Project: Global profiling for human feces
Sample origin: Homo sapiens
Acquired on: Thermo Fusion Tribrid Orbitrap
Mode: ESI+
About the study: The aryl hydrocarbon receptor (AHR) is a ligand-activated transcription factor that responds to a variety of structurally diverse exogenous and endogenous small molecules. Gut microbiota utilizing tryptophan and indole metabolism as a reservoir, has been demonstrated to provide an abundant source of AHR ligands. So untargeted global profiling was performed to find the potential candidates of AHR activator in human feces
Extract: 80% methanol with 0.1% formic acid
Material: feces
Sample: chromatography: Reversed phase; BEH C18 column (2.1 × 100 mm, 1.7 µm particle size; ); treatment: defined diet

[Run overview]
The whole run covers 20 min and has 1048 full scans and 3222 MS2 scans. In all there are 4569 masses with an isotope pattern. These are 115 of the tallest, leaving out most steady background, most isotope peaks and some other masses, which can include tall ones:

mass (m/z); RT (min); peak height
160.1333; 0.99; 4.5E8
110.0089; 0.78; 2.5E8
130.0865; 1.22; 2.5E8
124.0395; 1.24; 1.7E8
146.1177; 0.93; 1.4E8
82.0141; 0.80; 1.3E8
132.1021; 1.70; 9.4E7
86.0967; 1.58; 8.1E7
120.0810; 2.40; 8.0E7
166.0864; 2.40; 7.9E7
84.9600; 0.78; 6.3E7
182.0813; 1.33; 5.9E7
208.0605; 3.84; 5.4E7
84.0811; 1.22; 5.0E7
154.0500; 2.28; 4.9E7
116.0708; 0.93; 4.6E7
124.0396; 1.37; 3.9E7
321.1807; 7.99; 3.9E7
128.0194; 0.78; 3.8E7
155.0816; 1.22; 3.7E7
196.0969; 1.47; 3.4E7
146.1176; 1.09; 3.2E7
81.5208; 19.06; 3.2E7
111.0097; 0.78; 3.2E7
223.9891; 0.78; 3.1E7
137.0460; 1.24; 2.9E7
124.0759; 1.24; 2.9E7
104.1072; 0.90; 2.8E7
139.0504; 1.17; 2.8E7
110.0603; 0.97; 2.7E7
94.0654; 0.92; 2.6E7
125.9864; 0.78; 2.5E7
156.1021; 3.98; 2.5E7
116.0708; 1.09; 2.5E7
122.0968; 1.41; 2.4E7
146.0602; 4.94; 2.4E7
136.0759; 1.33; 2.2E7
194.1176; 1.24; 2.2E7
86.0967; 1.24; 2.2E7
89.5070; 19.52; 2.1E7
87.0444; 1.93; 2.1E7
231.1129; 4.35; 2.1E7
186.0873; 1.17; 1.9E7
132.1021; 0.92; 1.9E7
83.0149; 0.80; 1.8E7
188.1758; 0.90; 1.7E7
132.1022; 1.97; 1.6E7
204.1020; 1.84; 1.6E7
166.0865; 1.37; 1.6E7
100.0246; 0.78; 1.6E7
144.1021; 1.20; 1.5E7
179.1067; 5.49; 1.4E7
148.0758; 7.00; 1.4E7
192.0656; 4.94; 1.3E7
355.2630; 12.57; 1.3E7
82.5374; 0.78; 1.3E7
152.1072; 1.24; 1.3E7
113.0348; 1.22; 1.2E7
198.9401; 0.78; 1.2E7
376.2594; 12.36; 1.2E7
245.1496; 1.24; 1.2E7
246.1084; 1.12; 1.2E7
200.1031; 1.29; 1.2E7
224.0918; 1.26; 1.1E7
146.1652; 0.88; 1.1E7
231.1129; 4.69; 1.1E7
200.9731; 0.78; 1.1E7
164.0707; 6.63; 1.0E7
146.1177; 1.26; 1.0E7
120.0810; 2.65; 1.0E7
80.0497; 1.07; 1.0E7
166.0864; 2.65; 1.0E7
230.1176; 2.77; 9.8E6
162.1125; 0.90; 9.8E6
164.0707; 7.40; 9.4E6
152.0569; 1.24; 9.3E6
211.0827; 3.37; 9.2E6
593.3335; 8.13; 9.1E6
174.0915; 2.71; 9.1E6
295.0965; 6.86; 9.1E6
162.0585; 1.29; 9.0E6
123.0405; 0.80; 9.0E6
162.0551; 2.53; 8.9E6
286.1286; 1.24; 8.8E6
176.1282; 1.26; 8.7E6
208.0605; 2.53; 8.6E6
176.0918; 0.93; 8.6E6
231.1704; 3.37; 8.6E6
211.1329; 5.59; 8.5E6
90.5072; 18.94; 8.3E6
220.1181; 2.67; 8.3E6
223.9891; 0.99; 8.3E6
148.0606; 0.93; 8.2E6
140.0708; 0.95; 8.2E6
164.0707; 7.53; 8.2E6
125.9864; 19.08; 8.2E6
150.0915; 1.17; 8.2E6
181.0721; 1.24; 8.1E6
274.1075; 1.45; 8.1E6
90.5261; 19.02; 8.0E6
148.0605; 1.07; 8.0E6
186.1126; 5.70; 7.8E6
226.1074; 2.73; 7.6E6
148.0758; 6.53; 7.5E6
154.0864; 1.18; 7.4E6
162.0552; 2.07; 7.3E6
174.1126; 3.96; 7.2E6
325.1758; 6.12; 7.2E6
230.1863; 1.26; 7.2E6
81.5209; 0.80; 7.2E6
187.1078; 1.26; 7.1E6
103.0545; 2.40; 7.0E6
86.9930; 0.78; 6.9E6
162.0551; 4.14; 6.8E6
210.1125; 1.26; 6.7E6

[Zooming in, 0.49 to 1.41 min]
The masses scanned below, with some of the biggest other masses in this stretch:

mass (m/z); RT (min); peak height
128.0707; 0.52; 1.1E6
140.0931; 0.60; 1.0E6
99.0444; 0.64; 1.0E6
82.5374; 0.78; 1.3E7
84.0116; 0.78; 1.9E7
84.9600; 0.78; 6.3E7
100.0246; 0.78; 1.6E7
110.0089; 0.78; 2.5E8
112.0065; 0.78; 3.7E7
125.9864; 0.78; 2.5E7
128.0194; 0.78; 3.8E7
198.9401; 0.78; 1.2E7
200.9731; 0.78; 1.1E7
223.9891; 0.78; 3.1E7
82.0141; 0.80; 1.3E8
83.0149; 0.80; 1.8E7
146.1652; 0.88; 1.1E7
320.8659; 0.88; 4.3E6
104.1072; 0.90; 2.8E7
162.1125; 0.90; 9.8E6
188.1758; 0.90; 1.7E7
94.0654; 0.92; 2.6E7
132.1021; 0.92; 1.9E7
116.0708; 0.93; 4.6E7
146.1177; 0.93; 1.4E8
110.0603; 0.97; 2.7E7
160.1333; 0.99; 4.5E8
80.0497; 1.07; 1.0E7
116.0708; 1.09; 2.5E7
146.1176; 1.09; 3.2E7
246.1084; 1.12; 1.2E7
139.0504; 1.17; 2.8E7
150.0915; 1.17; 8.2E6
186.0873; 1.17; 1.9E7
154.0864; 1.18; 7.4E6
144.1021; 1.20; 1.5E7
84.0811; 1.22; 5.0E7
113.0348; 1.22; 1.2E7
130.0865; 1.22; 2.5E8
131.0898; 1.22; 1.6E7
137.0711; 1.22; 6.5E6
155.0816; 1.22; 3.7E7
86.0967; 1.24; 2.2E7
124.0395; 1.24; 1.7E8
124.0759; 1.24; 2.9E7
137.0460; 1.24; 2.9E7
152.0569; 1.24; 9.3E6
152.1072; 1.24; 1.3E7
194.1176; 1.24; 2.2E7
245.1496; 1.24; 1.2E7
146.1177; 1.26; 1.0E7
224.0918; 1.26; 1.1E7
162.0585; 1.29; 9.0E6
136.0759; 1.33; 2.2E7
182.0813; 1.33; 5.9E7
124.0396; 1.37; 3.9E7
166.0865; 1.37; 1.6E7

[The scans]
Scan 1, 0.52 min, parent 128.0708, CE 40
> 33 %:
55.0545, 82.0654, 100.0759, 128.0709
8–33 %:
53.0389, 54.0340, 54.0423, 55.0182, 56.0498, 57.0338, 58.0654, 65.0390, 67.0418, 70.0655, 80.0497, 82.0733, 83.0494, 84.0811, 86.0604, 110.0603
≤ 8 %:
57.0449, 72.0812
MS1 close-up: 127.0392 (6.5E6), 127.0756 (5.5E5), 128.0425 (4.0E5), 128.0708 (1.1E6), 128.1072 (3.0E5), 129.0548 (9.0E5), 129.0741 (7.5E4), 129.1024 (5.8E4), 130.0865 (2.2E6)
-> Ion formula C6H10NO2+; adduct and structure open.
Peak assignments:
  53.0389 C4H5+
  54.0340 C3H4N+
  55.0182 C3H3O+
  55.0545 C4H7+
  56.0498 C3H6N+
  57.0338 C3H5O+
  58.0654 C3H8N+
  65.0390 C5H5+
  70.0655 C4H8N+
  72.0812 C4H10N+
  80.0497 C5H6N+
  82.0654 C5H8N+
  83.0494 C5H7O+
  84.0811 C5H10N+
  86.0604 C4H8NO+
  100.0759 C5H10NO+
  110.0603 C6H8NO+
  128.0709 precursor

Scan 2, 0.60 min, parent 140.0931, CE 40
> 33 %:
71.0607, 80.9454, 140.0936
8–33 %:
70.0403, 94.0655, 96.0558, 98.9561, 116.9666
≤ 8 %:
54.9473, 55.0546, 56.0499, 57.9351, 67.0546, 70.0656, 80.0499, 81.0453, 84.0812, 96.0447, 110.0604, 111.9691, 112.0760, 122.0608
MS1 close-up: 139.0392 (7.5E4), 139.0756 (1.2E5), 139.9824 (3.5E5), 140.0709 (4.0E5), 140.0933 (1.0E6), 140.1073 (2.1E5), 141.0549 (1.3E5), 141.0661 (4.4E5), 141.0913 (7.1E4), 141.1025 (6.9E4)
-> C5H10N5+; most likely C5H9N5 as [M+H]+. No structure assigned.
Peak assignments:
  71.0607 C3H7N2+
  96.0558 C4H6N3+
  140.0936 precursor

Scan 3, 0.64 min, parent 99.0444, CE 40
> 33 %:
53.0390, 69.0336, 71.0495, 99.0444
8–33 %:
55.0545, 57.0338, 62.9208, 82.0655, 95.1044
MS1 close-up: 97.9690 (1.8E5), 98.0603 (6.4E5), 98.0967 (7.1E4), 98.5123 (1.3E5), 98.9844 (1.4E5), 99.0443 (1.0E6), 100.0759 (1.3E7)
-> Ion formula C5H7O2+; adduct and structure open.
Peak assignments:
  53.0390 C4H5+
  55.0545 C4H7+
  57.0338 C3H5O+
  69.0336 C4H5O+
  71.0495 C4H7O+
  99.0444 precursor

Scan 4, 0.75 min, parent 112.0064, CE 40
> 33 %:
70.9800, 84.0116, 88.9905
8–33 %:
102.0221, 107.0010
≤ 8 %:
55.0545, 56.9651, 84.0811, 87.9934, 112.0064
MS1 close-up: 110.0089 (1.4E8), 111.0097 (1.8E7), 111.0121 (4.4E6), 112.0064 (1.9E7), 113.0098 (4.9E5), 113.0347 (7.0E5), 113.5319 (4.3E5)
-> Probably not a sample metabolite as such: calcium adduct ion, CaC3H6NO+.

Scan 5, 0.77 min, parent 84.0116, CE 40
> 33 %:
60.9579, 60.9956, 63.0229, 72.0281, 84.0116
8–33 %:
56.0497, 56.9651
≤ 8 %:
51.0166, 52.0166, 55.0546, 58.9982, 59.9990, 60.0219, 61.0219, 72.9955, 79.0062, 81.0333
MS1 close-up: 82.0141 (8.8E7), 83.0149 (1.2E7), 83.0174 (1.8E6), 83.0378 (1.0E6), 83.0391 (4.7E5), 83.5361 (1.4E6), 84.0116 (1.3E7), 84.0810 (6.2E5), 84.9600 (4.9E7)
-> Unknown.

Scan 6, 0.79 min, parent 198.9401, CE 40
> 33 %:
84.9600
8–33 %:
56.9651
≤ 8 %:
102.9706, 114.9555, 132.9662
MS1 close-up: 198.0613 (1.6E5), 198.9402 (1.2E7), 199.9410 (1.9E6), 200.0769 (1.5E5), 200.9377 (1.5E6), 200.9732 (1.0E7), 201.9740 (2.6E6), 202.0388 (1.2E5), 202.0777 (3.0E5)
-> Likely inorganic or metal-containing ion.

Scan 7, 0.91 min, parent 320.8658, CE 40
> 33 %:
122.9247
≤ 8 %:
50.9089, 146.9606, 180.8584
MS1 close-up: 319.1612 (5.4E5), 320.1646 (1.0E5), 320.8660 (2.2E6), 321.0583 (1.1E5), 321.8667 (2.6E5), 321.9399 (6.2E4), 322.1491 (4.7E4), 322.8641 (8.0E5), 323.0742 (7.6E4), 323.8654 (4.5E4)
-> Likely inorganic or metal-containing ion.

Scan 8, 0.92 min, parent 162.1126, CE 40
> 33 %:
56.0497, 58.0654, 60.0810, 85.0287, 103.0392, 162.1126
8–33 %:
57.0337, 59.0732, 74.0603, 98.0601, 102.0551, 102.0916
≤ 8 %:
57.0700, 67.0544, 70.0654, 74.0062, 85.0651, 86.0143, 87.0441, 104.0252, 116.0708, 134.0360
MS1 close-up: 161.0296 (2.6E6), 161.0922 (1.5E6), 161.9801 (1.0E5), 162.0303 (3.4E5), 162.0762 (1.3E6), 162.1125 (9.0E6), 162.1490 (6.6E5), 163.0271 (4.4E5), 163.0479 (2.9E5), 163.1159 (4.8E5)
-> Ion formula C7H16NO3+; adduct and structure open. This scan alone may not settle the call.
Peak assignments:
  56.0497 C3H6N+
  57.0337 C3H5O+
  58.0654 C3H8N+
  60.0810 C3H10N+
  67.0544 C5H7+
  70.0654 C4H8N+
  74.0603 C3H8NO+
  85.0287 C4H5O2+
  85.0651 C5H9O+
  87.0441 C4H7O2+
  98.0601 C5H8NO+
  102.0551 C4H8NO2+
  102.0916 C5H12NO+
  103.0392 C4H7O3+
  116.0708 C5H10NO2+
  162.1126 precursor

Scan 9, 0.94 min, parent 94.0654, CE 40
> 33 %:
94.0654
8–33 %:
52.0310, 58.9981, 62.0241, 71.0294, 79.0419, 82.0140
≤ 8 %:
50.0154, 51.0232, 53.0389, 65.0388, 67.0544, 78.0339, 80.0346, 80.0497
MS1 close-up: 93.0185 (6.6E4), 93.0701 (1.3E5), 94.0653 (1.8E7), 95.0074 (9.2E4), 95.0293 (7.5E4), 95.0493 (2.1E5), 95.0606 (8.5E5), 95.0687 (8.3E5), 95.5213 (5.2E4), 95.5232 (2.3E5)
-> C6H8N+; most likely C6H7N as [M+H]+. No structure assigned.

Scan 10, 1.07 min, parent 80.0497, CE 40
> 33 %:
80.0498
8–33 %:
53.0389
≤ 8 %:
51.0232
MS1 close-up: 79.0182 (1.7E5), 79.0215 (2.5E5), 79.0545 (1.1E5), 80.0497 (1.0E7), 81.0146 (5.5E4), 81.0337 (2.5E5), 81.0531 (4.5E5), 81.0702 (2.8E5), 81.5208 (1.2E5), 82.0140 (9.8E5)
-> Ion formula C5H6N+; adduct and structure open.
Peak assignments:
  51.0232 C4H3+
  53.0389 C4H5+
  80.0498 precursor

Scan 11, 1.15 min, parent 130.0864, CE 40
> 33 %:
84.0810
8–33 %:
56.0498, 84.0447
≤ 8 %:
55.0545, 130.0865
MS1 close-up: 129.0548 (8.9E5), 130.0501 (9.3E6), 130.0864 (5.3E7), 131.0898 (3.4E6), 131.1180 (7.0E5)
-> [M+H]+ of C6H11NO2; best candidate, uncertain: Pipecolic acid, O=C(O)C1CCCCN1. Class: Carboxylic acids and derivatives.
Peak assignments:
  56.0498 C3H6N+
  84.0447 C4H6NO+
  84.0810 C5H10N+
  130.0865 precursor
Chance of each structure for C6H11NO2 [M+H]+:
  Pipecolic acid, O=C(O)C1CCCCN1 0.68
  none of these 0.32

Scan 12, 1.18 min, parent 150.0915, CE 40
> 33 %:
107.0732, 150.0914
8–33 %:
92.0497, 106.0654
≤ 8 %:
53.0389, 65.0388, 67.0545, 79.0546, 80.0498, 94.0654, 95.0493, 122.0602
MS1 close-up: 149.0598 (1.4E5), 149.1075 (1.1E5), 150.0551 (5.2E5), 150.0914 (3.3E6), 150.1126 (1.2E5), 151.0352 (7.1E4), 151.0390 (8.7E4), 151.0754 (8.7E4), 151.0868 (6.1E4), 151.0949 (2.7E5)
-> Ion formula probably C9H12NO+. The call may need more than this one scan.
Peak assignments:
  65.0388 C5H5+
  92.0497 C6H6N+
  94.0654 C6H8N+
  106.0654 C7H8N+
  107.0732 C7H9N+•
  150.0914 precursor

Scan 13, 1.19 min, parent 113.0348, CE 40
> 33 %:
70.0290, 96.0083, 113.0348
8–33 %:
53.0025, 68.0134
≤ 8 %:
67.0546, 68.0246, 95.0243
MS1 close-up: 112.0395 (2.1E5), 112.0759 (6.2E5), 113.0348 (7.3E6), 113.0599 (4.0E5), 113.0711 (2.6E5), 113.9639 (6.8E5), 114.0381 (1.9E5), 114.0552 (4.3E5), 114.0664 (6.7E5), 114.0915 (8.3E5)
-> C4H4N2O2, seen as [M+H]+. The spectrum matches Uracil, c1(=O)[nH]ccc(=O)[nH]1 (MSI level 2). Isomers are not excluded. Belongs to Organoheterocyclic compounds > Diazines.
Peak assignments:
  53.0025 C3HO+
  68.0134 C3H2NO+
  70.0290 C3H4NO+
  95.0243 C4H3N2O+
  96.0083 C4H2NO2+
  113.0348 precursor

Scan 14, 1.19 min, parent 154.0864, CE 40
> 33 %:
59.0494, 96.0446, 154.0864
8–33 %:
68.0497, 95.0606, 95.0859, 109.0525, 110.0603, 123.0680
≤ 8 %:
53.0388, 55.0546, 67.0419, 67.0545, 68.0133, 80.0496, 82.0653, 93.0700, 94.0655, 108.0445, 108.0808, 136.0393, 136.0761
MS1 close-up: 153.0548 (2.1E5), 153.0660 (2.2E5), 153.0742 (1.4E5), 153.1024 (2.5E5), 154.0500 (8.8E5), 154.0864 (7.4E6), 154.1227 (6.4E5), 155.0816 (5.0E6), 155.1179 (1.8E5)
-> Ion formula C8H12NO2+; adduct and structure open.
Peak assignments:
  59.0494 C3H7O+
  67.0545 C5H7+
  68.0497 C4H6N+
  80.0496 C5H6N+
  82.0653 C5H8N+
  95.0859 C7H11+
  96.0446 C5H6NO+
  108.0445 C6H6NO+
  109.0525 C6H7NO+•
  110.0603 C6H8NO+
  123.0680 C7H9NO+•
  136.0761 C8H10NO+
  154.0864 precursor

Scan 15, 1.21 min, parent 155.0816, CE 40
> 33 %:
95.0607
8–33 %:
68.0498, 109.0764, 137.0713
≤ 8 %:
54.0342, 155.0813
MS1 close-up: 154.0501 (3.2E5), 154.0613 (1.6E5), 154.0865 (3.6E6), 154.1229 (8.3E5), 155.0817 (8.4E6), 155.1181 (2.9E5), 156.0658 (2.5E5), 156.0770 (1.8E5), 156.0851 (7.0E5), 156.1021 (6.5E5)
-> C7H11N2O2+; most likely C7H10N2O2 as [M+H]+. No structure assigned.
Peak assignments:
  54.0342 C3H4N+
  68.0498 C4H6N+
  95.0607 C5H7N2+
  109.0764 C6H9N2+
  137.0713 C7H9N2O+
  155.0813 precursor
Chance of each structure for C7H10N2O2 [M+H]+:
  3-(1-methylimidazol-4-yl)propanoic acid, Cn1cnc(CCC(=O)O)c1 0.23
  none of these 0.77

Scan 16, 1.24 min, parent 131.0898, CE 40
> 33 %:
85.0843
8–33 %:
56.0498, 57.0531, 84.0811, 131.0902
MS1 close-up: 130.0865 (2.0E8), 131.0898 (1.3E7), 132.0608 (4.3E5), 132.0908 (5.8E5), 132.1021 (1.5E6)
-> Ion formula C6H12NO2+; adduct and structure open. What was isolated is the M+1 isotope of that ion.

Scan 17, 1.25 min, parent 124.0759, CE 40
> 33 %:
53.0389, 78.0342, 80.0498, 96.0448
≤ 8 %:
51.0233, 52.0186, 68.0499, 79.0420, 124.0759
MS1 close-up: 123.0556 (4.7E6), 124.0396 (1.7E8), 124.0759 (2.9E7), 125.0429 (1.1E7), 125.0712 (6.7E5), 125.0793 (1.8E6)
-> C7H10NO+; most likely C7H9NO as [M+H]+. No structure assigned.
Peak assignments:
  51.0233 C4H3+
  52.0186 C3H2N+
  53.0389 C4H5+
  68.0499 C4H6N+
  78.0342 C5H4N+
  80.0498 C5H6N+
  96.0448 C5H6NO+
  124.0759 precursor
Chance of each structure for C7H9NO [M+H]+:
  3,5-dimethyl-3H-pyridin-4-one, CC1=CN=CC(C)C1=O 0.17
  2,3-dimethyl-3H-pyridin-4-one, CC1=NC=CC(=O)C1C 0.13
  2,4-dimethyl-2H-pyridin-3-one, CC1=CC=NC(C)C1=O 0.12
  none of these 0.58

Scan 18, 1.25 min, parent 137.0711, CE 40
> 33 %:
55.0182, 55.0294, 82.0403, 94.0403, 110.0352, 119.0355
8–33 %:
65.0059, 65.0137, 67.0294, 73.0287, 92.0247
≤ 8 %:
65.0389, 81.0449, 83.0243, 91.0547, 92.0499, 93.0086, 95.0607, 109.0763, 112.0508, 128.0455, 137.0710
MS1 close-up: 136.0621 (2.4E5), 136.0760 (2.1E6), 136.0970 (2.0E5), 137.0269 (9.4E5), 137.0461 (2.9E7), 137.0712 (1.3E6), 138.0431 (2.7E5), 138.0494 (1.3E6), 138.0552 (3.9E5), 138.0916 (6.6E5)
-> Comes out with scan 15, whose fragments include this mass, so it may be a piece broken off in the ion source. Without that clue: Ion formula C7H9N2O+; adduct and structure open. Another ion of the same compound would help confirm this. The spectrum may be mixed.

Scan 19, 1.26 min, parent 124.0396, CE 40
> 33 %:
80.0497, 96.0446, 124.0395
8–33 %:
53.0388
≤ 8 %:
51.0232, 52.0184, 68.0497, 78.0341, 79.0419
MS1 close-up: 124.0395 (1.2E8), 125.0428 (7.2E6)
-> nicotinic acid, C6H5NO2, [M+H]+, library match (level 2). SMILES O=C(O)c1cccnc1 Could also be Isonicotinic acid (O=C(O)c1ccncc1).
Peak assignments:
  52.0184 C3H2N+
  53.0388 C4H5+
  68.0497 C4H6N+
  78.0341 C5H4N+
  80.0497 C5H6N+
  96.0446 C5H6NO+
  124.0395 precursor

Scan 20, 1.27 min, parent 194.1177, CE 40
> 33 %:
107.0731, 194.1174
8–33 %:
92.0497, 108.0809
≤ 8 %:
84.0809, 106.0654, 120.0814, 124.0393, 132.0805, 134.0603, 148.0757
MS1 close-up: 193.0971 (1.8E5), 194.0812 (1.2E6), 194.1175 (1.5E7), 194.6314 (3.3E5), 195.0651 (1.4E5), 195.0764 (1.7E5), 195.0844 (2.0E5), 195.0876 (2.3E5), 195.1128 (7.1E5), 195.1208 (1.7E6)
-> C11H16NO2+; most likely C11H15NO2 as [M+H]+. No structure assigned. Class: Pyridines and derivatives.
Peak assignments:
  92.0497 C6H6N+
  106.0654 C7H8N+
  107.0731 C7H9N+•
  108.0809 C7H10N+
  194.1174 precursor

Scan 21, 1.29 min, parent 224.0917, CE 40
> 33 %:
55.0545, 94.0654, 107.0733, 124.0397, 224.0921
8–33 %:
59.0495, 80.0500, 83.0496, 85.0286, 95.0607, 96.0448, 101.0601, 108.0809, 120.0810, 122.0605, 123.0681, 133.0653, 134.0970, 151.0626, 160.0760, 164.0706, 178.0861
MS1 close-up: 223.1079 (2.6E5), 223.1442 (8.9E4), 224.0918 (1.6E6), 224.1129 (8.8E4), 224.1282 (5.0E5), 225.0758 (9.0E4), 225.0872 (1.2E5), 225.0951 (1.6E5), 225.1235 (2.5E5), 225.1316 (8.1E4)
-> Ion formula probably C11H14NO4+.
Peak assignments:
  55.0545 C4H7+
  59.0495 C3H7O+
  80.0500 C5H6N+
  83.0496 C5H7O+
  85.0286 C4H5O2+
  94.0654 C6H8N+
  96.0448 C5H6NO+
  101.0601 C5H9O2+
  107.0733 C7H9N+•
  108.0809 C7H10N+
  120.0810 C8H10N+
  122.0605 C7H8NO+
  124.0397 C6H6NO2+
  133.0653 C9H9O+
  134.0970 C9H12N+
  151.0626 C8H9NO2+•
  160.0760 C10H10NO+
  164.0706 C9H10NO2+
  178.0861 C10H12NO2+
  224.0921 precursor

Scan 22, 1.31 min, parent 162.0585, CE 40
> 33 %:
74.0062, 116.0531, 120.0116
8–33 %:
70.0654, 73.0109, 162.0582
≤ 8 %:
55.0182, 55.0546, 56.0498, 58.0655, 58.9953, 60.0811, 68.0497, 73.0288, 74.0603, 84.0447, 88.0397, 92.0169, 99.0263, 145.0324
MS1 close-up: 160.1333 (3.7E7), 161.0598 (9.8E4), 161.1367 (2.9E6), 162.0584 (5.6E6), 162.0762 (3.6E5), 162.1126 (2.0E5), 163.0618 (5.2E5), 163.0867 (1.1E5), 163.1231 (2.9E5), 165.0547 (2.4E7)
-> [M+H]+ of C6H11NO2S; best candidate, uncertain: S-allyl-L-cysteine, C=CCSCC(N)C(=O)O.
Peak assignments:
  55.0182 C3H3O+
  55.0546 C4H7+
  56.0498 C3H6N+
  58.0655 C3H8N+
  70.0654 C4H8N+
  73.0109 C3H5S+
  74.0062 C2H4NS+
  74.0603 C3H8NO+
  88.0397 C3H6NO2+
  116.0531 C5H10NS+
  120.0116 C3H6NO2S+
  162.0582 precursor
Chance of each structure for C6H11NO2S [M+H]+:
  S-allyl-L-cysteine, C=CCSCC(N)C(=O)O 0.55
  6-methylthiomorpholine-3-carboxylic acid, CC1CNC(C(=O)O)CS1 0.05
  5-methylthiomorpholine-3-carboxylic acid, CC1CSCC(C(=O)O)N1 0.03
  none of these 0.37

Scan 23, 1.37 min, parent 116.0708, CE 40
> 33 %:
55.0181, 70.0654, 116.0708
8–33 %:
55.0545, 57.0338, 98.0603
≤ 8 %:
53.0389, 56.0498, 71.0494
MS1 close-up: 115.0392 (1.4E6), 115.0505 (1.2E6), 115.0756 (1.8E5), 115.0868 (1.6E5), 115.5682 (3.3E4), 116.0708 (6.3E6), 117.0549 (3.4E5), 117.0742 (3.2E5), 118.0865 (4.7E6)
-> C5H10NO2+; most likely C5H9NO2 as [M+H]+. No structure assigned.
Peak assignments:
  55.0181 C3H3O+
  55.0545 C4H7+
  56.0498 C3H6N+
  57.0338 C3H5O+
  70.0654 C4H8N+
  71.0494 C4H7O+
  98.0603 C5H8NO+
  116.0708 precursor

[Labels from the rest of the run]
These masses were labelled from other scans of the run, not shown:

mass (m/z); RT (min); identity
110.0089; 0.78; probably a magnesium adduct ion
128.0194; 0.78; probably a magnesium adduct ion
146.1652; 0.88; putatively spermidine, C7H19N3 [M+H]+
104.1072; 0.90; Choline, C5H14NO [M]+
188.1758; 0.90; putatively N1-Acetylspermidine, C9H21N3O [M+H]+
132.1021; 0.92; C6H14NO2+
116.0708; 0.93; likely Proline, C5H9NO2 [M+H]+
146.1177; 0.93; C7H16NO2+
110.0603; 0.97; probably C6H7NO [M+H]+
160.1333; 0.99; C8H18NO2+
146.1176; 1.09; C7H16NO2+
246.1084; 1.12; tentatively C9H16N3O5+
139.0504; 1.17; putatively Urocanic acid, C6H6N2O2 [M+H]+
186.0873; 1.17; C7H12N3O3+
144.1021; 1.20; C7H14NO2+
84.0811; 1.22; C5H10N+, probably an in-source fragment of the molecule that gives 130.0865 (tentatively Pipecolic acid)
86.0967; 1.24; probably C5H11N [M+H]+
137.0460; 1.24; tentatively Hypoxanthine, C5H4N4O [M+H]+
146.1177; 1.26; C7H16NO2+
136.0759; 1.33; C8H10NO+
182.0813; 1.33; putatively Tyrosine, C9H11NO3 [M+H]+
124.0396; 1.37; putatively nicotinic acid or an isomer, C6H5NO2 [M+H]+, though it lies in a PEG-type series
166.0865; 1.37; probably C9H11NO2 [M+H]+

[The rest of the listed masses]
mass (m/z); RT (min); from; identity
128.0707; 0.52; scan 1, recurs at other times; C6H10NO2+ (perhaps background, or a peak's tail)
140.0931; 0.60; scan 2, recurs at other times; probably C5H9N5 [M+H]+ (perhaps background, or a peak's tail)
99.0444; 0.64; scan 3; C5H7O2+
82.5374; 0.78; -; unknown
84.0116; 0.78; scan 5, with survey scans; probably an isotope peak of 82.0141
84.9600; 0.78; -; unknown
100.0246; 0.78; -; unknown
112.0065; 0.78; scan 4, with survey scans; probably an isotope peak of 110.0089
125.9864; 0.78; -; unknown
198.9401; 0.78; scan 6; probably an inorganic or metal-containing ion
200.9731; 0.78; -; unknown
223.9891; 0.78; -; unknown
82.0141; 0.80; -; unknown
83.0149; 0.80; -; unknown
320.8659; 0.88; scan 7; probably an inorganic or metal-containing ion
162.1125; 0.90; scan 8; probably C7H16NO3+
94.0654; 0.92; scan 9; probably C6H7N [M+H]+
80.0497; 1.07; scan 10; C5H6N+
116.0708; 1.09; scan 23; probably C5H9NO2 [M+H]+
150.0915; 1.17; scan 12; tentatively C9H12NO+
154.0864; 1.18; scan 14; C8H12NO2+
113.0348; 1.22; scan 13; putatively Uracil, C4H4N2O2 [M+H]+
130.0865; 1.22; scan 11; tentatively Pipecolic acid, C6H11NO2 [M+H]+
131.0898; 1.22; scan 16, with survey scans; probably an isotope peak of 130.0865
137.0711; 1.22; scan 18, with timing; C7H9N2O+, probably an in-source fragment of the molecule that gives 155.0816 (C7H10N2O2)
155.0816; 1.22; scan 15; probably C7H10N2O2 [M+H]+
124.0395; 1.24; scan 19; putatively nicotinic acid or an isomer, C6H5NO2 [M+H]+, though it lies in a PEG-type series
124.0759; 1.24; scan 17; probably C7H9NO [M+H]+
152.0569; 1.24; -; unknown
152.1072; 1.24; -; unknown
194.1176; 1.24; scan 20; probably C11H15NO2 [M+H]+
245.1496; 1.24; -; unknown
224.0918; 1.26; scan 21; tentatively C11H14NO4+
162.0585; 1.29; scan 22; tentatively S-allyl-L-cysteine, C6H11NO2S [M+H]+

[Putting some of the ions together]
- At 1.22 min, 2 masses probably come from one molecule, tentatively Pipecolic acid (C6H11NO2): 130.0865 [M+H]+ and 84.0811 fragment.
- At 1.22 min, 2 masses probably come from one molecule, C7H10N2O2: 155.0816 [M+H]+ and 137.0711 fragment.